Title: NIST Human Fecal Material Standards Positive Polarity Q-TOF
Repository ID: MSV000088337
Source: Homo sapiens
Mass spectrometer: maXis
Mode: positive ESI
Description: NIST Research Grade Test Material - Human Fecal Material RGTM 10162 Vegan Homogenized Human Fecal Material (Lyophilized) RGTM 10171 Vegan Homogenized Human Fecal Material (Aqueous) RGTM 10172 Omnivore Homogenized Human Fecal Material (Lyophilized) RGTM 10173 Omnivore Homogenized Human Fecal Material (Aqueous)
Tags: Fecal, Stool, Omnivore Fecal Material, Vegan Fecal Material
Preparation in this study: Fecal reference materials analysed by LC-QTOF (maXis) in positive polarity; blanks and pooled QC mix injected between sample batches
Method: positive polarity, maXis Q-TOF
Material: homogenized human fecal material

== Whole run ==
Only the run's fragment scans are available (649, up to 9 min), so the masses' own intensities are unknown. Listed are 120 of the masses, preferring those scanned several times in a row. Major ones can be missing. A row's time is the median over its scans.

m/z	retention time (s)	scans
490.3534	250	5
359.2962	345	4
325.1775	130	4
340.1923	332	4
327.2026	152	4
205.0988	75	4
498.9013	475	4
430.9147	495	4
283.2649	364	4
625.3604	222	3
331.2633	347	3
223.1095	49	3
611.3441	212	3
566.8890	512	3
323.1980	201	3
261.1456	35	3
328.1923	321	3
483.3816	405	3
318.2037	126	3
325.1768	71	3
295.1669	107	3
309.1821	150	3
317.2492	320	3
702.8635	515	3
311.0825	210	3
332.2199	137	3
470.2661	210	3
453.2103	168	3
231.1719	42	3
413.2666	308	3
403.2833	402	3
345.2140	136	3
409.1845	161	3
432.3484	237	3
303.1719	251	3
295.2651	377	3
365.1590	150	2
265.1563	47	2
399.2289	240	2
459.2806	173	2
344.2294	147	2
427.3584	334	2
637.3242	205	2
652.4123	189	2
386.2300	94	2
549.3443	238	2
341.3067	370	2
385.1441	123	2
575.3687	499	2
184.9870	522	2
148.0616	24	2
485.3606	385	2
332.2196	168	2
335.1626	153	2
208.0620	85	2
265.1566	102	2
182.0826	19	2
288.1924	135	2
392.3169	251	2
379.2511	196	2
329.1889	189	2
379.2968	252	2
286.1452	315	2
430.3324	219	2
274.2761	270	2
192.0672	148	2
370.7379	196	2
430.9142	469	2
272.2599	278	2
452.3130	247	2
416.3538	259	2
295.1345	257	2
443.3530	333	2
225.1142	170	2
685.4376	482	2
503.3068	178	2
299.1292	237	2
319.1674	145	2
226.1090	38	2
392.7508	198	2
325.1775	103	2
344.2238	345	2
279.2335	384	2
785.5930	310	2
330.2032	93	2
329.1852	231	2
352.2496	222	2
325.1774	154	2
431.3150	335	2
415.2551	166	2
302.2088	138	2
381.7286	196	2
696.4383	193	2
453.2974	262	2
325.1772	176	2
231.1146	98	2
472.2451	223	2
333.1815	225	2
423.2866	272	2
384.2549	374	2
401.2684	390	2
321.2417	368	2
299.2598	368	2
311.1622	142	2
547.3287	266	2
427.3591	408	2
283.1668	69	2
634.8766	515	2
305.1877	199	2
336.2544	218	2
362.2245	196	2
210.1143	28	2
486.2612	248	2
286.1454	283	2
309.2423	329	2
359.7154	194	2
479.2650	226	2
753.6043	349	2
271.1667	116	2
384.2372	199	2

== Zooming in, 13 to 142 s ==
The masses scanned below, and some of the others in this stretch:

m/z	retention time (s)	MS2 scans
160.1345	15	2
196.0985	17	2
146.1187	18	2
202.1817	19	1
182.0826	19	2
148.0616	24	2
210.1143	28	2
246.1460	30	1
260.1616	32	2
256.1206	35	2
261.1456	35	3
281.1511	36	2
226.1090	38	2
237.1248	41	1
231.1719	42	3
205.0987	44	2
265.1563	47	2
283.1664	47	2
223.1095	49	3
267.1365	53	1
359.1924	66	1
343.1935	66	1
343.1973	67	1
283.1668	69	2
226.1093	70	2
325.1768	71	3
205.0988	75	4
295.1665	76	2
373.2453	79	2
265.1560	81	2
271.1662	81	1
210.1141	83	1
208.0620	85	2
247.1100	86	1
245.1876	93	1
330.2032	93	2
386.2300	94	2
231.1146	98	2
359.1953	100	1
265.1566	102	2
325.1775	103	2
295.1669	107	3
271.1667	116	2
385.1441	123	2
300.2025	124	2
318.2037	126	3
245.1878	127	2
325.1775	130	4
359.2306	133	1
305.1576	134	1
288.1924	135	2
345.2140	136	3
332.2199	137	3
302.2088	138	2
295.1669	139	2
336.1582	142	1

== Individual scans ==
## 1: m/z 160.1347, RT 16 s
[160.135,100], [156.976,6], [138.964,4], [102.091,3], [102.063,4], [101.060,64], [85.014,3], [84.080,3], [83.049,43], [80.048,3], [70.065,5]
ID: Ion formula C8H18NO2+; adduct and structure open. Confidence 1.00.
Assigned peaks: m/z 160.135 C8H18NO2+ (precursor) | m/z 102.091 C5H12NO+ | m/z 101.060 C5H9O2+ | m/z 84.080 C5H10N+ | m/z 83.049 C5H7O+ | m/z 70.065 C4H8N+

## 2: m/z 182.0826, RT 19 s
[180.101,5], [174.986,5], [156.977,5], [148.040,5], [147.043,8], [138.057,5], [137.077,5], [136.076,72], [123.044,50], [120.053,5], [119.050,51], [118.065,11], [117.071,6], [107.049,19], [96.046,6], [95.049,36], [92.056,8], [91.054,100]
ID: Formula C9H11NO3, ion [M+H]+. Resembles Tyrosine (c1cc(O)ccc1CC(N)C(=O)O) but not peak for peak; possibly an isomer.
Assigned peaks: m/z 136.076 C8H10NO+ | m/z 123.044 C7H7O2+ | m/z 119.050 C8H7O+ | m/z 118.065 C8H8N+ | m/z 107.049 C7H7O+ | m/z 95.049 C6H7O+ | m/z 91.054 C7H7+

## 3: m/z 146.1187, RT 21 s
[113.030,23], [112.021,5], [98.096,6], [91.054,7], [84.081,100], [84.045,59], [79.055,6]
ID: Ion formula C7H16NO2+; adduct and structure open. Confidence 0.99.
Assigned peaks: m/z 98.096 C6H12N+ | m/z 84.081 C5H10N+ | m/z 84.045 C4H6NO+ | m/z 79.055 C6H7+

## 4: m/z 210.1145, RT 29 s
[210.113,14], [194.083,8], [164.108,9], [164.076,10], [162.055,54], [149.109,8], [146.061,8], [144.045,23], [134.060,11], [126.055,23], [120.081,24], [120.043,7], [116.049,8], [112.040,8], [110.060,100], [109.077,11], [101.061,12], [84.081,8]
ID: C11H16NO3+; most likely C11H15NO3 as [M+H]+. No structure assigned. Confidence 0.91.
Assigned peaks: m/z 210.113 C11H16NO3+ (precursor) | m/z 194.083 C10H12NO3+ | m/z 164.108 C10H14NO+ | m/z 162.055 C9H8NO2+ | m/z 146.061 C9H8NO+ | m/z 144.045 C9H6NO+ | m/z 134.060 C8H8NO+ | m/z 126.055 C6H8NO2+ | m/z 120.081 C8H10N+ | m/z 116.049 C8H6N+ | m/z 112.040 C5H6NO2+ | m/z 110.060 C6H8NO+ | m/z 101.061 C5H9O2+ | m/z 84.081 C5H10N+

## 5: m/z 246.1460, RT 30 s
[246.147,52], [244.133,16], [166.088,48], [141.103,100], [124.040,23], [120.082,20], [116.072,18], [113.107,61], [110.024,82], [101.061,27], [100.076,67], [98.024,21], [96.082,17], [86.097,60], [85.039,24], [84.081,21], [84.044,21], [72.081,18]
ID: C10H20N3O4+; most likely C10H19N3O4 as [M+H]+. No structure assigned. Confidence 0.96.
Assigned peaks: m/z 246.147 C10H20N3O4+ (precursor) | m/z 166.088 C9H12NO2+ | m/z 141.103 C7H13N2O+ | m/z 124.040 C6H6NO2+ | m/z 120.082 C8H10N+ | m/z 116.072 C5H10NO2+ | m/z 113.107 C6H13N2+ | m/z 110.024 C5H4NO2+ | m/z 101.061 C5H9O2+ | m/z 100.076 C5H10NO+ | m/z 98.024 C4H4NO2+ | m/z 96.082 C6H10N+ | m/z 86.097 C5H12N+ | m/z 85.039 C3H5N2O+ | m/z 84.081 C5H10N+ | m/z 84.044 C4H6NO+ | m/z 72.081 C4H10N+
Ranked candidates for C10H19N3O4 [M+H]+: Asn-Leu, CC(C)CC(NC(=O)C(N)CC(N)=O)C(=O)O (28%) | Asparaginyl-Isoleucine, CCC(C)C(NC(=O)C(N)CC(N)=O)C(=O)O (5%) | something else (67%)

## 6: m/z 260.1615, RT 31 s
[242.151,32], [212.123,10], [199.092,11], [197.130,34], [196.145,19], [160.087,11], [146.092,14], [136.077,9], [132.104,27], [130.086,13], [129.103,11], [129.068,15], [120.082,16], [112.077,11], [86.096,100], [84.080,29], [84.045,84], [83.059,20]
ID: C11H22N3O4+; most likely C11H21N3O4 as [M+H]+. No structure assigned. Confidence 0.93. Class: Carboxylic acids and derivatives.
Assigned peaks: m/z 242.151 C11H20N3O3+ | m/z 197.130 C10H17N2O2+ | m/z 196.145 C10H18N3O+ | m/z 160.087 C9H10N3+ | m/z 146.092 C5H12N3O2+ | m/z 136.077 C8H10NO+ | m/z 132.104 C6H14NO2+ | m/z 130.086 C6H12NO2+ | m/z 129.103 C6H13N2O+ | m/z 129.068 C5H9N2O2+ | m/z 120.082 C8H10N+ | m/z 112.077 C6H10NO+ | m/z 86.096 C5H12N+ | m/z 84.080 C5H10N+ | m/z 84.045 C4H6NO+
Ranked candidates for C11H21N3O4 [M+H]+: Gln-Leu, CC(C)CC(NC(=O)C(N)CCC(N)=O)C(=O)O (54%) | Gln-Ile, CCC(C)C(NC(=O)C(N)CCC(N)=O)C(=O)O (5%) | something else (41%)

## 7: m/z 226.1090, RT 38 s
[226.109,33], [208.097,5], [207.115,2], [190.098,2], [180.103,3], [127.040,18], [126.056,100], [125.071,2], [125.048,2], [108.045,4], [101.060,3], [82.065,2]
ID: C11H16NO4+; most likely C11H15NO4 as [M+H]+. No structure assigned. Confidence 0.95.
Assigned peaks: m/z 226.109 C11H16NO4+ (precursor) | m/z 208.097 C11H14NO3+ | m/z 127.040 C6H7O3+ | m/z 126.056 C6H8NO2+
Ranked candidates for C11H15NO4 [M+H]+: 5-(3-hydroxy-2-methyl-4-oxo-1-pyridinyl)pentanoic acid, Cc1c(O)c(=O)ccn1CCCCC(=O)O (22%) | something else (78%)

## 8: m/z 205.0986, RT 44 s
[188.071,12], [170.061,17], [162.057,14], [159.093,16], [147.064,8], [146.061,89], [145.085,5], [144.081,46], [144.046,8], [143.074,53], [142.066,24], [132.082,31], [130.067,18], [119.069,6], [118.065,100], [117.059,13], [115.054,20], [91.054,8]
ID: Level 2: Tryptophan | C11H12N2O2 | [M+H]+ | NC(Cc1c[nH]c2ccccc12)C(=O)O.
Assigned peaks: m/z 188.071 C11H10NO2+ | m/z 170.061 C11H8NO+ | m/z 159.093 C10H11N2+ tryptophan immonium | m/z 146.061 C9H8NO+ | m/z 144.081 C10H10N+ | m/z 142.066 C10H8N+ | m/z 132.082 C9H10N+ (*Cc1c[nH]c2ccccc12) | m/z 130.067 C9H8N+ indolylmethyl (quinolinium) | m/z 118.065 C8H8N+ (*c1c[nH]c2ccccc12) | m/z 115.054 C9H7+ | m/z 91.054 C7H7+

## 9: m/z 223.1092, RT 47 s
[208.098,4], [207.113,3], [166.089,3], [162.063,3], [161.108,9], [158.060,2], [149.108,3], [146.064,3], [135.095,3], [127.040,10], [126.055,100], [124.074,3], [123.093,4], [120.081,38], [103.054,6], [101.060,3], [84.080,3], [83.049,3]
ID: C11H15N2O3+; most likely C11H14N2O3 as [M+H]+. No structure assigned. Confidence 0.89.
Assigned peaks: m/z 161.108 C10H13N2+ | m/z 127.040 C6H7O3+ | m/z 126.055 C6H8NO2+ | m/z 120.081 C8H10N+ | m/z 103.054 C8H7+
Ranked candidates for C11H14N2O3 [M+H]+: Glycyl-phenylalanine, NCC(=O)NC(Cc1ccccc1)C(=O)O (42%) | something else (58%)

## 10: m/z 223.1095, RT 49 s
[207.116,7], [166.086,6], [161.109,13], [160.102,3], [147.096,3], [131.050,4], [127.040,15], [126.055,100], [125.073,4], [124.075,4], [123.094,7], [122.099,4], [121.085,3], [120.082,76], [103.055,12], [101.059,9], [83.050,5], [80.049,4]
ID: Ion formula C11H15N2O3+; adduct and structure open. Confidence 0.94.
Assigned peaks: m/z 166.086 C9H12NO2+ | m/z 161.109 C10H13N2+ | m/z 127.040 C6H7O3+ | m/z 126.055 C6H8NO2+ | m/z 124.075 C7H10NO+ | m/z 123.094 C7H11N2+ | m/z 120.082 C8H10N+ | m/z 103.055 C8H7+ | m/z 101.059 C5H9O2+ | m/z 83.050 C5H7O+ | m/z 80.049 C5H6N+

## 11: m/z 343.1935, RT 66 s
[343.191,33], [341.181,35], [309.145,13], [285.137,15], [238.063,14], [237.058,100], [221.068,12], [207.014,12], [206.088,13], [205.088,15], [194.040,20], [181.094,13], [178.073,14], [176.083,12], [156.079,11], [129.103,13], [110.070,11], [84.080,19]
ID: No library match. No formula scored well. Small ions: 84.080 C5H10N+. Possible markers: 84.080 (lysine or pipecolate immonium).

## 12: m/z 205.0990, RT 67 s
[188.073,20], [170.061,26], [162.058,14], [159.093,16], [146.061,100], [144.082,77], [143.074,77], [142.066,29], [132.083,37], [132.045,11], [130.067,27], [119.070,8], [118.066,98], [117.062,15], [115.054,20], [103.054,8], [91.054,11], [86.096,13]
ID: Putatively Tryptophan (C11H12N2O2, [M+H]+): NC(Cc1c[nH]c2ccccc12)C(=O)O.
Assigned peaks: m/z 188.073 C11H10NO2+ | m/z 170.061 C11H8NO+ | m/z 159.093 C10H11N2+ tryptophan immonium | m/z 146.061 C9H8NO+ | m/z 144.082 C10H10N+ | m/z 142.066 C10H8N+ | m/z 132.083 C9H10N+ (*Cc1c[nH]c2ccccc12) | m/z 130.067 C9H8N+ indolylmethyl (quinolinium) | m/z 118.066 C8H8N+ (*c1c[nH]c2ccccc12) | m/z 115.054 C9H7+ | m/z 91.054 C7H7+

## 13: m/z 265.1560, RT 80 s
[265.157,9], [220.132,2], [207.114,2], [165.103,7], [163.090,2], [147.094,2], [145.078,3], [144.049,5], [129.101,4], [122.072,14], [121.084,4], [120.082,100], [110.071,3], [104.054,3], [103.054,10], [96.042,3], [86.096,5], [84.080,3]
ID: C14H21N2O3+; most likely C14H20N2O3 as [M+H]+. No structure assigned. Confidence 0.95.
Assigned peaks: m/z 265.157 C14H21N2O3+ (precursor) | m/z 165.103 C9H13N2O+ | m/z 120.082 C8H10N+ | m/z 103.054 C8H7+ | m/z 86.096 C5H12N+
Ranked candidates for C14H20N2O3 [M+H]+: Phenylalanylvaline, CC(C)C(NC(=O)C(N)Cc1ccccc1)C(=O)O (17%) | Valylphenylalanine, CC(C)C(N)C(=O)NC(Cc1ccccc1)C(=O)O (4%) | something else (79%)

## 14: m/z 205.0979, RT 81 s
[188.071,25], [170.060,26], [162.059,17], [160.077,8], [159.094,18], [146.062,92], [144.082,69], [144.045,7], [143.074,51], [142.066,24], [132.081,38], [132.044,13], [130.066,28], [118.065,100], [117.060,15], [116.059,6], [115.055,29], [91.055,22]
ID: Level 2: Tryptophan | C11H12N2O2 | [M+H]+ | NC(Cc1c[nH]c2ccccc12)C(=O)O.
Assigned peaks: m/z 188.071 C11H10NO2+ | m/z 170.060 C11H8NO+ | m/z 146.062 C9H8NO+ | m/z 144.082 C10H10N+ | m/z 142.066 C10H8N+ | m/z 132.081 C9H10N+ (*Cc1c[nH]c2ccccc12) | m/z 130.066 C9H8N+ indolylmethyl (quinolinium) | m/z 118.065 C8H8N+ (*c1c[nH]c2ccccc12) | m/z 115.055 C9H7+ | m/z 91.055 C7H7+

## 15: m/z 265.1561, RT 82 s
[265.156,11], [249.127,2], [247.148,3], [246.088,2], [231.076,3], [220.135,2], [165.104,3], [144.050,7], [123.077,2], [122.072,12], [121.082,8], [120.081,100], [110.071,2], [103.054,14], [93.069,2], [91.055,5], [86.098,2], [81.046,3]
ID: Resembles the [M+H]+ spectrum of Phenylalanylisoleucine (CCC(C)C(NC(=O)C(N)Cc1ccccc1)C(=O)O, m/z 279.1703); the precursor differs by -CH2. 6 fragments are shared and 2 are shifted. Likely C14H20N2O3, observed as [M+H]+. The scaffold is a hypothesis.
Assigned peaks: m/z 265.156 C14H21N2O3+ (precursor) | m/z 120.081 C8H10N+ | m/z 103.054 C8H7+ | m/z 93.069 C7H9+ | m/z 86.098 C5H12N+

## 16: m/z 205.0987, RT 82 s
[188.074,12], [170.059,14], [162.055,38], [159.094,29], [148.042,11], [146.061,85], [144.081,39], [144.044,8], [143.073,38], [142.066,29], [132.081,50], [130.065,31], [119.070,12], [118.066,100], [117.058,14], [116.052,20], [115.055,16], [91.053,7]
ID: [M+H]+ of Tryptophan (C11H12N2O2); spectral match. NC(Cc1c[nH]c2ccccc12)C(=O)O.
Assigned peaks: m/z 159.094 C10H11N2+ tryptophan immonium | m/z 146.061 C9H8NO+ | m/z 144.081 C10H10N+ | m/z 142.066 C10H8N+ | m/z 132.081 C9H10N+ (*Cc1c[nH]c2ccccc12) | m/z 130.065 C9H8N+ indolylmethyl (quinolinium) | m/z 118.066 C8H8N+ (*c1c[nH]c2ccccc12) | m/z 115.055 C9H7+

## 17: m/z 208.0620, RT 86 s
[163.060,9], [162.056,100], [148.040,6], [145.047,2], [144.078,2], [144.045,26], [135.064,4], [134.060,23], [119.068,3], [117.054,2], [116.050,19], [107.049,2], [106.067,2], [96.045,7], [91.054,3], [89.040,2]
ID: C10H10NO4+; most likely C10H9NO4 as [M+H]+. No structure assigned. Confidence 0.98.
Assigned peaks: m/z 162.056 C9H8NO2+ | m/z 148.040 C8H6NO2+ | m/z 144.045 C9H6NO+ | m/z 134.060 C8H8NO+ | m/z 116.050 C8H6N+ | m/z 96.045 C5H6NO+
Ranked candidates for C10H9NO4 [M+H]+: 2-(7-hydroxy-2-oxo-1,3-dihydroindol-3-yl)acetic acid, O=C(O)CC1C(=O)Nc2c(O)cccc21 (14%) | 2-(6-hydroxy-2-oxo-1,3-dihydroindol-3-yl)acetic acid, O=C(O)CC1C(=O)Nc2cc(O)ccc21 (5%) | 2-(5-hydroxy-2-oxo-1,3-dihydroindol-3-yl)acetic acid, O=C(O)CC1C(=O)Nc2ccc(O)cc21 (in silico) (3%) | something else (78%)

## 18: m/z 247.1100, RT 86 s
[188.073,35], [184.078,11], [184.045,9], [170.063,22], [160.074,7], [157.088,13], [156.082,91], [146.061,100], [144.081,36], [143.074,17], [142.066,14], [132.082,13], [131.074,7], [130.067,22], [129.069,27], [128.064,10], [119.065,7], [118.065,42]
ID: C13H15N2O3+; most likely C13H14N2O3 as [M+H]+. No structure assigned. Confidence 0.95.
Assigned peaks: m/z 188.073 C11H10NO2+ | m/z 184.078 C12H10NO+ | m/z 170.063 C11H8NO+ | m/z 156.082 C11H10N+ | m/z 146.061 C9H8NO+ | m/z 144.081 C10H10N+ | m/z 142.066 C10H8N+ | m/z 132.082 C9H10N+ | m/z 130.067 C9H8N+ | m/z 129.069 C10H9+ | m/z 118.065 C8H8N+
Ranked candidates for C13H14N2O3 [M+H]+: O=C(O)C1Cc2c([nH]c3ccccc23)C(CO)N1 (38%) | 3-(2-acetyl-1H-indol-3-yl)-2-aminopropanoic acid, CC(=O)c1[nH]c2ccccc2c1CC(N)C(=O)O (4%) | 3-(3-acetylindol-3-yl)-2-aminopropanoic acid, CC(=O)C1(CC(N)C(=O)O)C=Nc2ccccc21 (3%) | something else (55%)

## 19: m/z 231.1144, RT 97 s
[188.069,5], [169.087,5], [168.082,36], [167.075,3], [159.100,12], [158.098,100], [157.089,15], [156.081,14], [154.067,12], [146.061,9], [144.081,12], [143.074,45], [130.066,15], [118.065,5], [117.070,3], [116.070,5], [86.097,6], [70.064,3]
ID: Neutral formula C13H14N2O2 ([M+H]+); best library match Tetrahydroharman-3-carboxylic acid, SMILES CC1NC(C(=O)O)Cc2c1[nH]c1ccccc21.
Assigned peaks: m/z 168.082 C12H10N+ | m/z 158.098 C11H12N+ | m/z 156.081 C11H10N+ | m/z 154.067 C11H8N+ | m/z 146.061 C9H8NO+ | m/z 144.081 C10H10N+ | m/z 130.066 C9H8N+ indolylmethyl (quinolinium) | m/z 118.065 C8H8N+ | m/z 117.070 C9H9+

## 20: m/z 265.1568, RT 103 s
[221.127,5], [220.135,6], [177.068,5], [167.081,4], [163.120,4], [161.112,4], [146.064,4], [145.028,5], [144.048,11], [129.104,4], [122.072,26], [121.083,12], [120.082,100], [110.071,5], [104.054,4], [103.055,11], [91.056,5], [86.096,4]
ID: C14H21N2O3+; most likely C14H20N2O3 as [M+H]+. No structure assigned. Confidence 0.95. Class: Carboxylic acids and derivatives.
Assigned peaks: m/z 220.135 C13H18NO2+ | m/z 177.068 C9H9N2O2+ | m/z 145.028 C9H5O2+ | m/z 129.104 C6H13N2O+ | m/z 120.082 C8H10N+ | m/z 103.055 C8H7+ | m/z 91.056 C7H7+
Ranked candidates for C14H20N2O3 [M+H]+: Phenylalanylvaline, CC(C)C(NC(=O)C(N)Cc1ccccc1)C(=O)O (17%) | Valylphenylalanine, CC(C)C(N)C(=O)NC(Cc1ccccc1)C(=O)O (4%) | something else (79%)

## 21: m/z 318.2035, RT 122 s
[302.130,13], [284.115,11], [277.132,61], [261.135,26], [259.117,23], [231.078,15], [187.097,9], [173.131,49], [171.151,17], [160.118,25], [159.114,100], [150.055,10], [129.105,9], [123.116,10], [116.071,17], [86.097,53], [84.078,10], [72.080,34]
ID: C14H28N3O5+; most likely C14H27N3O5 as [M+H]+. No structure assigned. Confidence 0.94. Class: Carboxylic acids and derivatives.
Assigned peaks: m/z 187.097 C9H15O4+ | m/z 173.131 C8H17N2O2+ | m/z 171.151 C9H19N2O+ | m/z 159.114 C7H15N2O2+ | m/z 150.055 C8H8NO2+ | m/z 116.071 C5H10NO2+ | m/z 86.097 C5H12N+ | m/z 72.080 C4H10N+
Ranked candidates for C14H27N3O5 [M+H]+: Ser-Val-Leu, CC(C)CC(NC(=O)C(NC(=O)C(N)CO)C(C)C)C(=O)O (8%) | Ser-Val-Ile, CCC(C)C(NC(=O)C(NC(=O)C(N)CO)C(C)C)C(=O)O (5%) | Ser-Leu-Val, CC(C)CC(NC(=O)C(N)CO)C(=O)NC(C(=O)O)C(C)C (3%) | something else (84%)

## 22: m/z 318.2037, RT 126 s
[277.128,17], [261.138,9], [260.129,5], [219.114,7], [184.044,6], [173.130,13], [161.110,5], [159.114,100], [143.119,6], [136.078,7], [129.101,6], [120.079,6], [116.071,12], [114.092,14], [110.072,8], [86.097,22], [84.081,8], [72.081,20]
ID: C14H28N3O5+; most likely C14H27N3O5 as [M+H]+. No structure assigned. Confidence 0.94. Class: Carboxylic acids and derivatives.
Assigned peaks: m/z 219.114 C12H15N2O2+ | m/z 173.130 C8H17N2O2+ | m/z 161.110 C10H13N2+ | m/z 159.114 C7H15N2O2+ | m/z 143.119 C7H15N2O+ | m/z 136.078 C8H10NO+ | m/z 116.071 C5H10NO2+ | m/z 114.092 C6H12NO+ | m/z 110.072 C5H8N3+ | m/z 86.097 C5H12N+ | m/z 84.081 C5H10N+ | m/z 72.081 C4H10N+
Ranked candidates for C14H27N3O5 [M+H]+: Ser-Val-Leu, CC(C)CC(NC(=O)C(NC(=O)C(N)CO)C(C)C)C(=O)O (8%) | Ser-Val-Ile, CCC(C)C(NC(=O)C(NC(=O)C(N)CO)C(C)C)C(=O)O (5%) | Ser-Leu-Val, CC(C)CC(NC(=O)C(N)CO)C(=O)NC(C(=O)O)C(C)C (3%) | something else (84%)

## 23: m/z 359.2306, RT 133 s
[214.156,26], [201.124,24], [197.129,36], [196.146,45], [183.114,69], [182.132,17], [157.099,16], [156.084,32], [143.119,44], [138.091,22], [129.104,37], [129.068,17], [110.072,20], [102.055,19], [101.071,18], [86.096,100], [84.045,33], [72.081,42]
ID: Ion formula C16H31N4O5+; adduct and structure open. This ion alone may not settle the call. Confidence 0.91.
Assigned peaks: m/z 214.156 C10H20N3O2+ | m/z 201.124 C9H17N2O3+ | m/z 197.129 C10H17N2O2+ | m/z 196.146 C10H18N3O+ | m/z 183.114 C9H15N2O2+ | m/z 157.099 C7H13N2O2+ | m/z 143.119 C7H15N2O+ | m/z 129.104 C6H13N2O+ | m/z 129.068 C5H9N2O2+ | m/z 110.072 C5H8N3+ | m/z 102.055 C4H8NO2+ | m/z 101.071 C4H9N2O+ | m/z 86.096 C5H12N+ | m/z 84.045 C4H6NO+ | m/z 72.081 C4H10N+

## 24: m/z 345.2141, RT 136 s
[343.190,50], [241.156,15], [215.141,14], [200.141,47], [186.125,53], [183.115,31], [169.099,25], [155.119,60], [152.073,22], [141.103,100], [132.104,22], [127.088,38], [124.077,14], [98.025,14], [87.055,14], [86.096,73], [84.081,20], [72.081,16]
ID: C15H29N4O5+; most likely C15H28N4O5 as [M+H]+. No structure assigned. Confidence 0.96.
Assigned peaks: m/z 241.156 C12H21N2O3+ | m/z 215.141 C10H19N2O3+ | m/z 200.141 C9H18N3O2+ | m/z 186.125 C8H16N3O2+ | m/z 183.115 C9H15N2O2+ | m/z 169.099 C8H13N2O2+ | m/z 155.119 C8H15N2O+ | m/z 152.073 C8H10NO2+ | m/z 141.103 C7H13N2O+ | m/z 132.104 C6H14NO2+ | m/z 127.088 C6H11N2O+ | m/z 124.077 C7H10NO+ | m/z 98.025 C4H4NO2+ | m/z 87.055 C3H7N2O+ | m/z 86.096 C5H12N+ | m/z 84.081 C5H10N+ | m/z 72.081 C4H10N+
Ranked candidates for C15H28N4O5 [M+H]+: Asn-Val-Leu, CC(C)CC(NC(=O)C(NC(=O)C(N)CC(N)=O)C(C)C)C(=O)O (19%) | Asn-Val-Ile, CCC(C)C(NC(=O)C(NC(=O)C(N)CC(N)=O)C(C)C)C(=O)O (5%) | something else (76%)

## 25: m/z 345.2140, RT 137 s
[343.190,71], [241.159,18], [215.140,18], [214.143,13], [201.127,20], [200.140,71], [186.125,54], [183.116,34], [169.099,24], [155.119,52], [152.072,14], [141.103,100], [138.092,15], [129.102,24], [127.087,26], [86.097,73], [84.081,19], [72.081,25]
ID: C15H29N4O5+; most likely C15H28N4O5 as [M+H]+. No structure assigned. Confidence 0.95.
Assigned peaks: m/z 215.140 C10H19N2O3+ | m/z 200.140 C9H18N3O2+ | m/z 186.125 C8H16N3O2+ | m/z 183.116 C9H15N2O2+ | m/z 169.099 C8H13N2O2+ | m/z 155.119 C8H15N2O+ | m/z 152.072 C8H10NO2+ | m/z 141.103 C7H13N2O+ | m/z 138.092 C8H12NO+ | m/z 129.102 C6H13N2O+ | m/z 127.087 C6H11N2O+ | m/z 86.097 C5H12N+ | m/z 84.081 C5H10N+ | m/z 72.081 C4H10N+
Ranked candidates for C15H28N4O5 [M+H]+: Asn-Leu-Val, CC(C)CC(NC(=O)C(N)CC(N)=O)C(=O)NC(C(=O)O)C(C)C (7%) | Asn-Ile-Val, CCC(C)C(NC(=O)C(N)CC(N)=O)C(=O)NC(C(=O)O)C(C)C (6%) | something else (87%)

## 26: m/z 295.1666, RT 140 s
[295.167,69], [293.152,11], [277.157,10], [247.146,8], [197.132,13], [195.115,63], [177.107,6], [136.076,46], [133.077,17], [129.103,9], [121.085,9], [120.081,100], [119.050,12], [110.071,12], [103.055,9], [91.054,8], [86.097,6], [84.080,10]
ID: C15H23N2O4+; most likely C15H22N2O4 as [M+H]+. No structure assigned. Confidence 0.91.
Assigned peaks: m/z 295.167 C15H23N2O4+ (precursor) | m/z 277.157 C15H21N2O3+ | m/z 247.146 C14H19N2O2+ | m/z 195.115 C10H15N2O2+ | m/z 136.076 C8H10NO+ | m/z 133.077 C8H9N2+ | m/z 129.103 C6H13N2O+ | m/z 120.081 C8H10N+ | m/z 119.050 C8H7O+ | m/z 103.055 C8H7+ | m/z 91.054 C7H7+ | m/z 86.097 C5H12N+ | m/z 84.080 C5H10N+
Ranked candidates for C15H22N2O4 [M+H]+: 2-(6-aminohexanoylamino)-3-(4-hydroxyphenyl)propanoic acid, NCCCCCC(=O)NC(Cc1ccc(O)cc1)C(=O)O (6%) | H-Tyr-Ile-OH, CCC(C)C(NC(=O)C(N)Cc1ccc(O)cc1)C(=O)O (5%) | H-Leu-Tyr-OH, CC(C)CC(N)C(=O)NC(Cc1ccc(O)cc1)C(=O)O (4%) | Ile-Tyr, CCC(C)C(N)C(=O)NC(Cc1ccc(O)cc1)C(=O)O (3%) | something else (82%)

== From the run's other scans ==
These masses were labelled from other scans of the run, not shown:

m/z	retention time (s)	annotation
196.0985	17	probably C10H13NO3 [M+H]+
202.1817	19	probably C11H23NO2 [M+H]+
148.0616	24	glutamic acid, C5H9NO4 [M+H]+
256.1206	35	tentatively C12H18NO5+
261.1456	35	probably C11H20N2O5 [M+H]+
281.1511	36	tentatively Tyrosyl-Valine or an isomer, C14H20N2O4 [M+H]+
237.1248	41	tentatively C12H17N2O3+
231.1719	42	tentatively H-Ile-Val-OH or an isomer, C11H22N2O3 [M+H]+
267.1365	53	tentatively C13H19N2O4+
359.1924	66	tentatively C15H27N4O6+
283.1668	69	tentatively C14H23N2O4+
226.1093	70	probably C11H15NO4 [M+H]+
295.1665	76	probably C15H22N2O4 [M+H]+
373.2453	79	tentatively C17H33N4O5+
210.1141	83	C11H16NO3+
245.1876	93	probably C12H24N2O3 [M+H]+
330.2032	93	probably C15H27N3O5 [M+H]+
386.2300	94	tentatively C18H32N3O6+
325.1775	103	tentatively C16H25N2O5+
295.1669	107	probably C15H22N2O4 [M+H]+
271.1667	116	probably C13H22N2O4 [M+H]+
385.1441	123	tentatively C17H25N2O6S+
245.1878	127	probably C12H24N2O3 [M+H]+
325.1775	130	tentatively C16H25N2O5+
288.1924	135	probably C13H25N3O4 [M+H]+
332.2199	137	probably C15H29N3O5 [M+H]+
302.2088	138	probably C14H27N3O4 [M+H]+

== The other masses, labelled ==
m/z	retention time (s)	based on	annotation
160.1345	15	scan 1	C8H18NO2+
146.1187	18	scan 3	C7H16NO2+
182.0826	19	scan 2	tentatively Tyrosine or an isomer, C9H11NO3 [M+H]+
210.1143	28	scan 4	probably C11H15NO3 [M+H]+
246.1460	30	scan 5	probably C10H19N3O4 [M+H]+
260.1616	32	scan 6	probably C11H21N3O4 [M+H]+
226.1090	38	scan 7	probably C11H15NO4 [M+H]+
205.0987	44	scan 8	putatively Tryptophan, C11H12N2O2 [M+H]+
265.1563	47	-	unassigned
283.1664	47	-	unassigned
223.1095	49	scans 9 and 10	probably C11H14N2O3 [M+H]+
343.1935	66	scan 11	unassigned
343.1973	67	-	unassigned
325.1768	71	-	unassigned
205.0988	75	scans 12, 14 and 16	putatively Tryptophan, C11H12N2O2 [M+H]+
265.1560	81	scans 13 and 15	probably C14H20N2O3 [M+H]+
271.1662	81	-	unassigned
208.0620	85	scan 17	probably C10H9NO4 [M+H]+
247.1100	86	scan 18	probably C13H14N2O3 [M+H]+
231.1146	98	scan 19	putatively Tetrahydroharman-3-carboxylic acid, C13H14N2O2 [M+H]+
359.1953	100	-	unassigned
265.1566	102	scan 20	probably C14H20N2O3 [M+H]+
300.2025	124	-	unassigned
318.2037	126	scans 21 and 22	probably C14H27N3O5 [M+H]+
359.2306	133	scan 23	probably C16H31N4O5+
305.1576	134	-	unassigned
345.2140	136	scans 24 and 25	probably C15H28N4O5 [M+H]+
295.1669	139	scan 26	probably C15H22N2O4 [M+H]+
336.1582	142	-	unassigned